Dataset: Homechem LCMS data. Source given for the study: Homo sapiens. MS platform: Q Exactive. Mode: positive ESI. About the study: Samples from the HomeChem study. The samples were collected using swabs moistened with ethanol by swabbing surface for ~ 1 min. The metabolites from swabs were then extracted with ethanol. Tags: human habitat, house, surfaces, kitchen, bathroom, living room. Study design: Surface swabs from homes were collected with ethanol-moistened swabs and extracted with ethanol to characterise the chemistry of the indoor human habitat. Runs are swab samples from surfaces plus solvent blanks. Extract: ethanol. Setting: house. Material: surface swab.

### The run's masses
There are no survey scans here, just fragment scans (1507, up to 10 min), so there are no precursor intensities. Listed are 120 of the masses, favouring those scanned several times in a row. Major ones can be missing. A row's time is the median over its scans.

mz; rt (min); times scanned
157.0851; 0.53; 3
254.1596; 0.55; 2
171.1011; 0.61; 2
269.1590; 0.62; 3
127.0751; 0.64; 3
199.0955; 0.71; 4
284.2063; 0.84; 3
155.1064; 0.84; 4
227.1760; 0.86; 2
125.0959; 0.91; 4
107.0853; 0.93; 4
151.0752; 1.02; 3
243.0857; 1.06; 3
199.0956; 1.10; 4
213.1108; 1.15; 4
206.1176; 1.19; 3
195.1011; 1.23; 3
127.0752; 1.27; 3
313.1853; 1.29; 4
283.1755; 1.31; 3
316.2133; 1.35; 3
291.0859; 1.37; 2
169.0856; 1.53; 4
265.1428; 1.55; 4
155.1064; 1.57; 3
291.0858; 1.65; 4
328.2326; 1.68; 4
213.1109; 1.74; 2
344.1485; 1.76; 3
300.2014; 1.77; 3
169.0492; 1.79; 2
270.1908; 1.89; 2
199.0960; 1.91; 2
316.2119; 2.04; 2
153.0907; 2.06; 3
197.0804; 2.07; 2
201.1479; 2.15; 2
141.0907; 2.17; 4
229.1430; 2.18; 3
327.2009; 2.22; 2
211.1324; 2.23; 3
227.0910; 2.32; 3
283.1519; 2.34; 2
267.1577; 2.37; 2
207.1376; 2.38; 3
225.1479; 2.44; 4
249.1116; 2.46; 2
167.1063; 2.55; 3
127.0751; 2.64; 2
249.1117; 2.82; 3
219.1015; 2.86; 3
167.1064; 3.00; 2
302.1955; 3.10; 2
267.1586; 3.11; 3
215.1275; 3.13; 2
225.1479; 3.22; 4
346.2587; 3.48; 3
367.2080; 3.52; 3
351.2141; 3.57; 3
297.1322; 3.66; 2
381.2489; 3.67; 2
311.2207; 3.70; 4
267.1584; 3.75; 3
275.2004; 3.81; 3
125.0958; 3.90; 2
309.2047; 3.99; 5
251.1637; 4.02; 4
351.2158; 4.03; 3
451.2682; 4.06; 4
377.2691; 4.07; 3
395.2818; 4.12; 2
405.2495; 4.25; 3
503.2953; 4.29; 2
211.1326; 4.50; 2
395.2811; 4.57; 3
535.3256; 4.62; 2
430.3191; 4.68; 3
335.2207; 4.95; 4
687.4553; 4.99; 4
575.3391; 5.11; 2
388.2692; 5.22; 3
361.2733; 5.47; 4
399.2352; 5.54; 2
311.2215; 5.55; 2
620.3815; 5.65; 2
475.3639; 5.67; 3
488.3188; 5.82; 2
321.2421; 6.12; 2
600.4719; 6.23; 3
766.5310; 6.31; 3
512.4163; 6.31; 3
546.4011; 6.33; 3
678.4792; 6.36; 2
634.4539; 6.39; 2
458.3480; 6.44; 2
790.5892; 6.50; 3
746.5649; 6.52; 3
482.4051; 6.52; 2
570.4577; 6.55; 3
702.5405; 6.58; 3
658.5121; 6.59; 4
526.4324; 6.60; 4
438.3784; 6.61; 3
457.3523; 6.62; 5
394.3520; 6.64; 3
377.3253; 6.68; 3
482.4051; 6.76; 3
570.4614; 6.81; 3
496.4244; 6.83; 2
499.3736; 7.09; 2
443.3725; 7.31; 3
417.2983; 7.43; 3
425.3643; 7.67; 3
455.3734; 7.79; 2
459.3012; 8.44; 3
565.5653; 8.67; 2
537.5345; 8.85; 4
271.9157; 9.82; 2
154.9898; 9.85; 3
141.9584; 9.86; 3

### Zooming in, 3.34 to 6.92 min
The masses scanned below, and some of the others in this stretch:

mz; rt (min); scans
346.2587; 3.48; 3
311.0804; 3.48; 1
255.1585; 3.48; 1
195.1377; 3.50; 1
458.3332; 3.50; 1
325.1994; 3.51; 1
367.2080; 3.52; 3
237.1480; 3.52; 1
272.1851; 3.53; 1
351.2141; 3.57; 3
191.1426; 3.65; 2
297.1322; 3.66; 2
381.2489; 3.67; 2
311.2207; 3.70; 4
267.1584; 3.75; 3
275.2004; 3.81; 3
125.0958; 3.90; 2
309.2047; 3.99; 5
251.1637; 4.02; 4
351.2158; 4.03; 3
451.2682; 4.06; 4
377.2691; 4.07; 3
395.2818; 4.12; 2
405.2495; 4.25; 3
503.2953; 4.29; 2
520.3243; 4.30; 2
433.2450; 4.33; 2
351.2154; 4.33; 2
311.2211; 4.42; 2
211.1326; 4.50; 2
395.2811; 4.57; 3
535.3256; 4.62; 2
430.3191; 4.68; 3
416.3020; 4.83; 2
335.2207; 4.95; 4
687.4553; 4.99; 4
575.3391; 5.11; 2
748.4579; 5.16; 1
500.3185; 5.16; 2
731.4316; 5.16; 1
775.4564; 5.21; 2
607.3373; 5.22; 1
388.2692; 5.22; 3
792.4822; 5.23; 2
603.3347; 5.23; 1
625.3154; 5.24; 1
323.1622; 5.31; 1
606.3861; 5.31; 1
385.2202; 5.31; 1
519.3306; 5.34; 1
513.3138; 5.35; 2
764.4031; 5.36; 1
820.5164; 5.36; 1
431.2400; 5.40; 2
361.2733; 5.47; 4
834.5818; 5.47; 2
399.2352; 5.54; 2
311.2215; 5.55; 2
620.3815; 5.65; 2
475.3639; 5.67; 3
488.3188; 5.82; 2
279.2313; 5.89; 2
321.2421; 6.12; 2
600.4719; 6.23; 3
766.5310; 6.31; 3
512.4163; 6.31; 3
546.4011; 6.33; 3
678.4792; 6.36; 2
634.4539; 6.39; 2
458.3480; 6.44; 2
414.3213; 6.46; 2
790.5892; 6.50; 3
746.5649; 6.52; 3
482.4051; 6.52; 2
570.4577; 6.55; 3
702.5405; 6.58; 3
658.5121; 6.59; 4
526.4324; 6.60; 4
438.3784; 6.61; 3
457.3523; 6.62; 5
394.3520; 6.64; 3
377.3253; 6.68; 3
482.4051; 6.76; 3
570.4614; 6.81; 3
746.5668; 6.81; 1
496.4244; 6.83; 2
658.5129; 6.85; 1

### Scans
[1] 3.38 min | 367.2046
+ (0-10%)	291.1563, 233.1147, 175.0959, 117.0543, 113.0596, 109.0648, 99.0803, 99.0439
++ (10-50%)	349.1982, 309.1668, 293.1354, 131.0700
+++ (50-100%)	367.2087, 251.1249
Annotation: By mass alone: 131.0700 C6H11O3+, 117.0543 C5H9O3+, 113.0596 C6H9O2+, 99.0803 C6H11O+, 99.0439 C5H7O2+.

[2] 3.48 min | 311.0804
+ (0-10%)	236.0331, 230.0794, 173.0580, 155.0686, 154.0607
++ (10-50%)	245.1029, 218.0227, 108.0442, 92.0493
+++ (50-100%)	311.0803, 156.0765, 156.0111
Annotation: Assigned ions: 156.0765 C6H10N3O2+, 156.0111 C6H6NO2S+. Neutral formula C12H14N4O4S ([M+H]+); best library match Sulfadimethoxine, SMILES Nc1ccc(S(=O)(=O)Nc2cc(OC)nc(OC)n2)cc1. Alternative with the same formula: Sulfadoxine (COc1ncnc(NS(=O)(=O)c2ccc(N)cc2)c1OC). Compound class: Benzene and substituted derivatives.

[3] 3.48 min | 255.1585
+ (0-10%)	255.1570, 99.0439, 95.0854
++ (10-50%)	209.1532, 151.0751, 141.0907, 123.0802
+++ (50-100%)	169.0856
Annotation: Assigned ions: 209.1532 C13H21O2+, 169.0856 C9H13O3+, 151.0751 C9H11O2+, 141.0907 C8H13O2+, 123.0802 C8H11O+, 95.0854 C7H11+. Composition C14H23O4+; not identified further.

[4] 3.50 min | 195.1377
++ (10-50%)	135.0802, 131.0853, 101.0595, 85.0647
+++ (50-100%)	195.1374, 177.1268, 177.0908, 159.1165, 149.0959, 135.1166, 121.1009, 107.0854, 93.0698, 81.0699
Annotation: Assigned ions: 135.1166 C10H15+, 107.0854 C8H11+, 81.0699 C6H9+. Composition C12H19O2+; not identified further.

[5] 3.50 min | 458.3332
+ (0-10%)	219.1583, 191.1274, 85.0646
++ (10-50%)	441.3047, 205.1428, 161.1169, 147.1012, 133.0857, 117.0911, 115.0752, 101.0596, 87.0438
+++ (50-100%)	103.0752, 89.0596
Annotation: Fragments: 147.1012 C7H15O3+, 103.0752 C5H11O2+, 89.0596 C4H9O2+. C21H48NO9+; most likely C21H44O9 as [M+NH4]+. No structure assigned. Likely class: Organooxygen compounds.

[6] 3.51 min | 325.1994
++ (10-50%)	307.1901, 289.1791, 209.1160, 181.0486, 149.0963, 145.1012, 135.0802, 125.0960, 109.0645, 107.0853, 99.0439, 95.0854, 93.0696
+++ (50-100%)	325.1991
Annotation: Assigned ions: 209.1160 C12H17O3+, 99.0439 C5H7O2+. Composition C18H29O5+; not identified further.

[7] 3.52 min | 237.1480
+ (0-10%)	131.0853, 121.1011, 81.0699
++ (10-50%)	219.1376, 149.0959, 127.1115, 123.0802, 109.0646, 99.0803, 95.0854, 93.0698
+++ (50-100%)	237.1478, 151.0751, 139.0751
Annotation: Fragment formulas: 219.1376 C14H19O2+, 151.0751 C9H11O2+, 139.0751 C8H11O2+, 127.1115 C8H15O+. Composition C14H21O3+; not identified further.

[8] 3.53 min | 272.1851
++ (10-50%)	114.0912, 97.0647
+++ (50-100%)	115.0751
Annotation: Fragment formulas: 115.0751 C6H11O2+, 114.0912 C6H12NO+, 97.0647 C6H9O+. Composition C14H26NO4+; not identified further.

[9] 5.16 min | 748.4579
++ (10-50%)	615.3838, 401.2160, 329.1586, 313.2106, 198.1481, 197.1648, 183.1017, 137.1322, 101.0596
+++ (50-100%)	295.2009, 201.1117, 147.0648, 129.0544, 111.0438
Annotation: By mass alone: 137.1322 C10H17+, 129.0544 C6H9O3+, 111.0438 C6H7O2+, 101.0596 C5H9O2+.

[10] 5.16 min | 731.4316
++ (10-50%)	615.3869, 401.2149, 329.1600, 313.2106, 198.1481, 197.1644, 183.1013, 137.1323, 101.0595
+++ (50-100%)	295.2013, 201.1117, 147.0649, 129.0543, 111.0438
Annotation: Assigned ions: 295.2013 C16H27N2O3+, 201.1117 C10H17O4+, 147.0649 C6H11O4+, 137.1323 C10H17+, 129.0543 C6H9O3+, 111.0438 C6H7O2+. Ion formula probably C36H63N2O13+.

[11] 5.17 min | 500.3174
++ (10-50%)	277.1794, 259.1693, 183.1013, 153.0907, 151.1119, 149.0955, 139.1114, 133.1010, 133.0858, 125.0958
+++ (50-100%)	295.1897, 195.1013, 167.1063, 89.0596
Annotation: By mass alone: 151.1119 C10H15O+, 139.1114 C9H15O+, 133.0858 C6H13O3+, 125.0958 C8H13O+, 89.0596 C4H9O2+. Commonly read as 133.0858 (polyethylene glycol unit), 89.0596 (polyethylene glycol unit), though other structures fit.

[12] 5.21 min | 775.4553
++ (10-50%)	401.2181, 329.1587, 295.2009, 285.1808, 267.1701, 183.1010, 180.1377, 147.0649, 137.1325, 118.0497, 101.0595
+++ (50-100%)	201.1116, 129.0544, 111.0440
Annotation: By mass alone: 137.1325 C10H17+, 129.0544 C6H9O3+, 118.0497 C4H8NO3+, 111.0440 C6H7O2+, 101.0595 C5H9O2+.

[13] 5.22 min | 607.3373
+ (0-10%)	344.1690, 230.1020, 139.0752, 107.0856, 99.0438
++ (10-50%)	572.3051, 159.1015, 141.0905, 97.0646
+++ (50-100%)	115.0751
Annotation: By mass alone: 159.1015 C8H15O3+, 115.0751 C6H11O2+, 99.0438 C5H7O2+, 97.0646 C6H9O+. Tentative formulas, best first: C35H47N2O7+ 0.18.

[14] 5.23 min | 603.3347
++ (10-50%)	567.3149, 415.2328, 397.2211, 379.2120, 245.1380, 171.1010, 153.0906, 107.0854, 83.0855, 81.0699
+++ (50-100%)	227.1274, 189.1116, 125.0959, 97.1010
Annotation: Neutral losses: 2 H2O to 567.3149. Peaks explained: 227.1274 C12H19O4+, 189.1116 C9H17O4+, 125.0959 C8H13O+, 97.1010 C7H13+. Ion formula probably C30H51O12+.

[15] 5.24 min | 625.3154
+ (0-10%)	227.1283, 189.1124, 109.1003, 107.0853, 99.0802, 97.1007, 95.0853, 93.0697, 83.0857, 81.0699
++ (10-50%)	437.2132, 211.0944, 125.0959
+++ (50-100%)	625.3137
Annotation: By mass alone: 125.0959 C8H13O+, 107.0853 C8H11+, 95.0853 C7H11+, 83.0857 C6H11+, 81.0699 C6H9+.

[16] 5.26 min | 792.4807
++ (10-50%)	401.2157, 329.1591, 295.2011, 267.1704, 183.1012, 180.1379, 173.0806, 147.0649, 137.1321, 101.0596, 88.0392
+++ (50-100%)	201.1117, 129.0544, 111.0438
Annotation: By mass alone: 137.1321 C10H17+, 129.0544 C6H9O3+, 111.0438 C6H7O2+, 101.0596 C5H9O2+, 88.0392 C3H6NO2+.

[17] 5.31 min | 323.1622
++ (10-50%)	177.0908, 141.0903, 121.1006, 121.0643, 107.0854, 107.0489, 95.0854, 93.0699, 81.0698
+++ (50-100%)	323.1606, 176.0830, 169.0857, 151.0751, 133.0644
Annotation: By mass alone: 121.1006 C9H13+, 107.0489 C7H7O+, 95.0854 C7H11+, 93.0699 C7H9+, 81.0698 C6H9+. Tentative formulas, best first: C21H23O3+ 0.39.

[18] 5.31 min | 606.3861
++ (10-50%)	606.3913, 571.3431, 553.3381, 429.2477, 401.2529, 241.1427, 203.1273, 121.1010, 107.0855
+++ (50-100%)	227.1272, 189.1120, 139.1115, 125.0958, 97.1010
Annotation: Fragments: 227.1272 C12H19O4+, 189.1120 C9H17O4+, 125.0958 C8H13O+, 97.1010 C7H13+. Ion formula probably C30H56NO11+.

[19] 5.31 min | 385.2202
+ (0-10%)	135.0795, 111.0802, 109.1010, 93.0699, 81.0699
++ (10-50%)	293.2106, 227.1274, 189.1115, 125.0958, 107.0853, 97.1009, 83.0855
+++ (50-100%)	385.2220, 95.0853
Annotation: By mass alone: 125.0958 C8H13O+, 107.0853 C8H11+, 97.1009 C7H13+, 95.0853 C7H11+, 83.0855 C6H11+. Tentative formulas, best first: C20H33O7+ 0.41.

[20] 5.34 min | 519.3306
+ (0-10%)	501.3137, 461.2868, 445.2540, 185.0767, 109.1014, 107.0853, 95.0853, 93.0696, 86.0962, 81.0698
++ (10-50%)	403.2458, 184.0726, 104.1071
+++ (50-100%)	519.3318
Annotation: By mass alone: 107.0853 C8H11+, 104.1071 C5H14NO+, 93.0696 C7H9+, 86.0962 C5H12N+, 81.0698 C6H9+. Commonly read as 104.1071 (choline), though other structures fit.

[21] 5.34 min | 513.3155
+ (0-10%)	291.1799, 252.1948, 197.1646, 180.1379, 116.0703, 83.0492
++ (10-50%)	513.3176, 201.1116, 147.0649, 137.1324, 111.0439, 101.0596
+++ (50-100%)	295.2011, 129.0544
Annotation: Tentative formulas, best first: C26H45N2O8+ 0.58. If C26H45N2O8+: fragment formulas: 295.2011 C16H27N2O3+, 129.0544 C6H9O3+.

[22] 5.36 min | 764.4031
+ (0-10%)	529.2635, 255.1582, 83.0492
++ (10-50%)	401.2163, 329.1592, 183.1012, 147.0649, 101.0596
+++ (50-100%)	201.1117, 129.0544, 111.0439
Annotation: Assigned product ions: 201.1117 C10H17O4+, 129.0544 C6H9O3+. C36H62NO16+; most likely C36H58O16 as [M+NH4]+. No structure assigned.
Chance of each structure for C36H58O16 [M+NH4]+: O=C(O)CCCCC(=O)OCCCCOC(=O)CCCCC(=O)OCCCCOC(=O)CCCCC(=O)OCCCCOC(=O)CCCCC(=O)O (in silico): 16%; something else: 84%

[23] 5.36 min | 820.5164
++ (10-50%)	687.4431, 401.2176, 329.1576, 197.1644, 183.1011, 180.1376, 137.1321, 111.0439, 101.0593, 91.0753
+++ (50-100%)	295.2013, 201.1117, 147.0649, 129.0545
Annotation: By mass alone: 137.1321 C10H17+, 129.0545 C6H9O3+, 111.0439 C6H7O2+, 101.0593 C5H9O2+, 91.0753 C4H11O2+.

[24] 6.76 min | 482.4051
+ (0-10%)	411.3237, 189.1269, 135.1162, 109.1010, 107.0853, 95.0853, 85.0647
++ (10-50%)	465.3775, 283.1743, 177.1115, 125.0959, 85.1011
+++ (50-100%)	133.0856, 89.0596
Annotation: C25H56NO7+; most likely C25H52O7 as [M+NH4]+. No structure assigned. Likely class: Organooxygen compounds.

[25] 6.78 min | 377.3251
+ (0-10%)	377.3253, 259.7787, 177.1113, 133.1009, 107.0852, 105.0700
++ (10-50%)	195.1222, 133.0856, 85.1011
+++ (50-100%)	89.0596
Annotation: Fragment formulas: 195.1222 C8H19O5+, 133.1009 C10H13+, 85.1011 C6H13+. Composition C21H45O5+; not identified further. Likely class: Organooxygen compounds.

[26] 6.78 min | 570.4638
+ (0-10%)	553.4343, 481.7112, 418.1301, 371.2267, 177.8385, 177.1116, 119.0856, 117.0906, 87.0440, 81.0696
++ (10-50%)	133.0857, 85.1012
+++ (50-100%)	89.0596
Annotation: By mass alone: 133.0857 C6H13O3+, 117.0906 C6H13O2+, 89.0596 C4H9O2+, 85.1012 C6H13+, 81.0696 C6H9+. Commonly read as 133.0857 (polyethylene glycol unit), 89.0596 (polyethylene glycol unit), though other structures fit.

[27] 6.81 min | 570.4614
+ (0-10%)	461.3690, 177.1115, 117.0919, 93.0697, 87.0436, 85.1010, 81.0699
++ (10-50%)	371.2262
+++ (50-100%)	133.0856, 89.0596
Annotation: By mass alone: 133.0856 C6H13O3+, 93.0697 C7H9+, 89.0596 C4H9O2+, 87.0436 C4H7O2+, 85.1010 C6H13+. Commonly read as 133.0856 (polyethylene glycol unit), 89.0596 (polyethylene glycol unit), though other structures fit.

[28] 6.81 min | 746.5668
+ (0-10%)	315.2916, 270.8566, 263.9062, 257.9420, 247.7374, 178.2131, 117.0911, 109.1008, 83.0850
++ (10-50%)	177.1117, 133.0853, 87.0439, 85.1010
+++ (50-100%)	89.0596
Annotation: By mass alone: 117.0911 C6H13O2+, 89.0596 C4H9O2+, 87.0439 C4H7O2+, 85.1010 C6H13+, 83.0850 C6H11+. Commonly read as 89.0596 (polyethylene glycol unit), though other structures fit.

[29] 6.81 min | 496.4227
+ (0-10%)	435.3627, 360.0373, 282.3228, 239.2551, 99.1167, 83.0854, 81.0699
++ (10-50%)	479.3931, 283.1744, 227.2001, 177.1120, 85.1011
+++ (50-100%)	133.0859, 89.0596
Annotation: C26H58NO7+; most likely C26H54O7 as [M+NH4]+. No structure assigned. This scan alone may not settle the call.
Chance of each structure for C26H54O7 [M+NH4]+: 3,6,9,12,15,18-Hexaoxadotriacontan-1-ol, CCCCCCCCCCCCCCOCCOCCOCCOCCOCCOCCO: 29%; something else: 71%

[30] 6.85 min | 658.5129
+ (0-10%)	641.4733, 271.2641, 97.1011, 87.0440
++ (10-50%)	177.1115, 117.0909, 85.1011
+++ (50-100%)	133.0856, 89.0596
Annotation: Fragments: 177.1115 C8H17O4+, 133.0856 C6H13O3+, 89.0596 C4H9O2+, 85.1011 C6H13+. [M+NH4]+ of C33H68O11; a weak lead is C13-Alcohol-10-ethoxylate, CCCCCCCCCCCCCOCCOCCOCCOCCOCCOCCOCCOCCOCCOCCO or something close to it. Likely class: Organooxygen compounds.
Chance of each structure for C33H68O11 [M+NH4]+: C13-Alcohol-10-ethoxylate, CCCCCCCCCCCCCOCCOCCOCCOCCOCCOCCOCCOCCOCCOCCO: 41%; CC(C)CCCCCCCCCCOCCOCCOCCOCCOCCOCCOCCOCCOCCOCCO: 5%; something else: 54%

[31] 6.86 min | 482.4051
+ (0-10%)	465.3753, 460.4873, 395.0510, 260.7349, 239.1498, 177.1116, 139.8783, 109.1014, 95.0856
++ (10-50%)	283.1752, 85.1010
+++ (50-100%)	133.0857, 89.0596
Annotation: Assigned product ions: 283.1752 C12H27O7+, 85.1010 C6H13+. C25H56NO7+; most likely C25H52O7 as [M+NH4]+. No structure assigned. Likely class: Organooxygen compounds.

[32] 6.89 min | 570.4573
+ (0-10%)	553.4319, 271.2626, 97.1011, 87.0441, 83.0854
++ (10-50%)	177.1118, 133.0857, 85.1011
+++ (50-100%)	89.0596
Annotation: Fragments: 553.4319 C29H61O9+, 177.1118 C8H17O4+, 133.0857 C6H13O3+, 89.0596 C4H9O2+, 87.0441 C4H7O2+, 85.1011 C6H13+. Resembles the [M+NH4]+ spectrum of Polidocanol (CCCCCCCCCCCCOCCOCCOCCOCCOCCOCCOCCOCCOCCO, m/z 600.4681); the precursor differs by -CH2O. Formula C29H60O9, [M+NH4]+. The scaffold is a hypothesis.

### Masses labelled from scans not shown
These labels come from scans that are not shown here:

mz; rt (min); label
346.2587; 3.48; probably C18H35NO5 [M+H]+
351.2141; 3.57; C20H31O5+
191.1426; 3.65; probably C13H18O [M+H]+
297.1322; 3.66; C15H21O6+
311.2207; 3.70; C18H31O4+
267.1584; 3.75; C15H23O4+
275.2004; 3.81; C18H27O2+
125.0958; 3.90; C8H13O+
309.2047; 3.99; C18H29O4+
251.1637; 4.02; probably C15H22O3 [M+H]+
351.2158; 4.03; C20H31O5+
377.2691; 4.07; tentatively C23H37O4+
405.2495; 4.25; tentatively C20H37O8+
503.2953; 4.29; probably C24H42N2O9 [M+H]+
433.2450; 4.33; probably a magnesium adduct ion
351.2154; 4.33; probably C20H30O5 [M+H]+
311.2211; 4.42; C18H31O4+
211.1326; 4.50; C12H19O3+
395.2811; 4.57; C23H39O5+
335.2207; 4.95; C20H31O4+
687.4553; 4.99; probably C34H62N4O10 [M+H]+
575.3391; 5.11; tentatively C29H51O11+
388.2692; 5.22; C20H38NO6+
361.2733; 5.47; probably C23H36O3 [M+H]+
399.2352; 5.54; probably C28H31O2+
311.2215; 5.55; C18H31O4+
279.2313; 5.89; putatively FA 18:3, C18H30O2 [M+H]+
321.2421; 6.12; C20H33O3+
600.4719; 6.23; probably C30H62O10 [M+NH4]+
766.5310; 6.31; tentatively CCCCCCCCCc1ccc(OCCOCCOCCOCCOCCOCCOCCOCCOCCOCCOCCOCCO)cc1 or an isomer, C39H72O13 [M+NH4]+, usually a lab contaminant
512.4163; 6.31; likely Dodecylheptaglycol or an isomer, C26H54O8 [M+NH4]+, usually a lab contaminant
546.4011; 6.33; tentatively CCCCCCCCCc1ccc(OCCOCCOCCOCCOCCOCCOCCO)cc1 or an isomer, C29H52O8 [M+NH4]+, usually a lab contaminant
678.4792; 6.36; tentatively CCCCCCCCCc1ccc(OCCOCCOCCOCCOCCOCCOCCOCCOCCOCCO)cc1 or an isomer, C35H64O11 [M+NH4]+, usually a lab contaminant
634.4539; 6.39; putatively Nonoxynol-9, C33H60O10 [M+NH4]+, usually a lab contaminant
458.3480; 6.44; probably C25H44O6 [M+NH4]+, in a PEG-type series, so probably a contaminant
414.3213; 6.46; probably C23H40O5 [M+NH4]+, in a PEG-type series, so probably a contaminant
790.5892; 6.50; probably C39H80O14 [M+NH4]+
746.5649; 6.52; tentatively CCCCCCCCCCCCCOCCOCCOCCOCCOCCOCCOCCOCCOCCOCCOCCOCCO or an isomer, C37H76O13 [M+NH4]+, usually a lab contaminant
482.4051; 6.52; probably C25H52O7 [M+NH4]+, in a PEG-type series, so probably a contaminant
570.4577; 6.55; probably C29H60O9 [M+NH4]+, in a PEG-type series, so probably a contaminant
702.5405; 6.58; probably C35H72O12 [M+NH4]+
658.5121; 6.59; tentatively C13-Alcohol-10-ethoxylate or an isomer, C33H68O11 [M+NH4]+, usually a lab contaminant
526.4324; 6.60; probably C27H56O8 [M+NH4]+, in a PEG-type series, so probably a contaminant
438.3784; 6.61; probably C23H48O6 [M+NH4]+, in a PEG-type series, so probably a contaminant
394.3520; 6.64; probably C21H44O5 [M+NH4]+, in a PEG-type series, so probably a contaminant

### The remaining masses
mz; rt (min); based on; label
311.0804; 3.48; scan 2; putatively Sulfadimethoxine or an isomer, C12H14N4O4S [M+H]+, often an added standard
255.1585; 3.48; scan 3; C14H23O4+
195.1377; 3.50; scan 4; C12H19O2+
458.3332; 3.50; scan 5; probably C21H44O9 [M+NH4]+
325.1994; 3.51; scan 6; C18H29O5+
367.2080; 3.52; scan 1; no label
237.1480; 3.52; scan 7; C14H21O3+
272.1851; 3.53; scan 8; C14H26NO4+
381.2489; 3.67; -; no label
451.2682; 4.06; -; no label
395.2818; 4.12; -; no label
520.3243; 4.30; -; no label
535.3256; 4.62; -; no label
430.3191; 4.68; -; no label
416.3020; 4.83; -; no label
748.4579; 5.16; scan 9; no label
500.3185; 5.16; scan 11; no label
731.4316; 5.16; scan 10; tentatively C36H63N2O13+
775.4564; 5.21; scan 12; no label
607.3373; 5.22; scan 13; no label
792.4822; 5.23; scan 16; no label
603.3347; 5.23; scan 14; tentatively C30H51O12+
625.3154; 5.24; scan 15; no label
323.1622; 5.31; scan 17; no label
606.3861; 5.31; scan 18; tentatively C30H56NO11+
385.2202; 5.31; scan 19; no label
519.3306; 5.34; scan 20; no label
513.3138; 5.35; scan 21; no label
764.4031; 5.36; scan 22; probably C36H58O16 [M+NH4]+
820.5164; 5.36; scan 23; no label
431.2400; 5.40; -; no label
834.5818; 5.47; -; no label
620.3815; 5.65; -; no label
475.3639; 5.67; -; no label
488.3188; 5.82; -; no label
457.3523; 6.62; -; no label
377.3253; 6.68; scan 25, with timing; probably [M+H]+ of the molecule that gives 394.3520 (C21H44O5), in a PEG-type series, so probably a contaminant
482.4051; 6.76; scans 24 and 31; probably C25H52O7 [M+NH4]+, in a PEG-type series, so probably a contaminant
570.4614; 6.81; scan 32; probably C29H60O9 [M+NH4]+
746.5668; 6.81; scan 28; no label
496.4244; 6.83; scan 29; probably C26H54O7 [M+NH4]+
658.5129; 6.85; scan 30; tentatively C13-Alcohol-10-ethoxylate or an isomer, C33H68O11 [M+NH4]+, usually a lab contaminant

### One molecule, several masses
- At 6.64 min, 2 masses probably come from one molecule, C21H44O5, in a PEG-type series, so probably a contaminant: 394.3520 [M+NH4]+ and 377.3253 [M+H]+.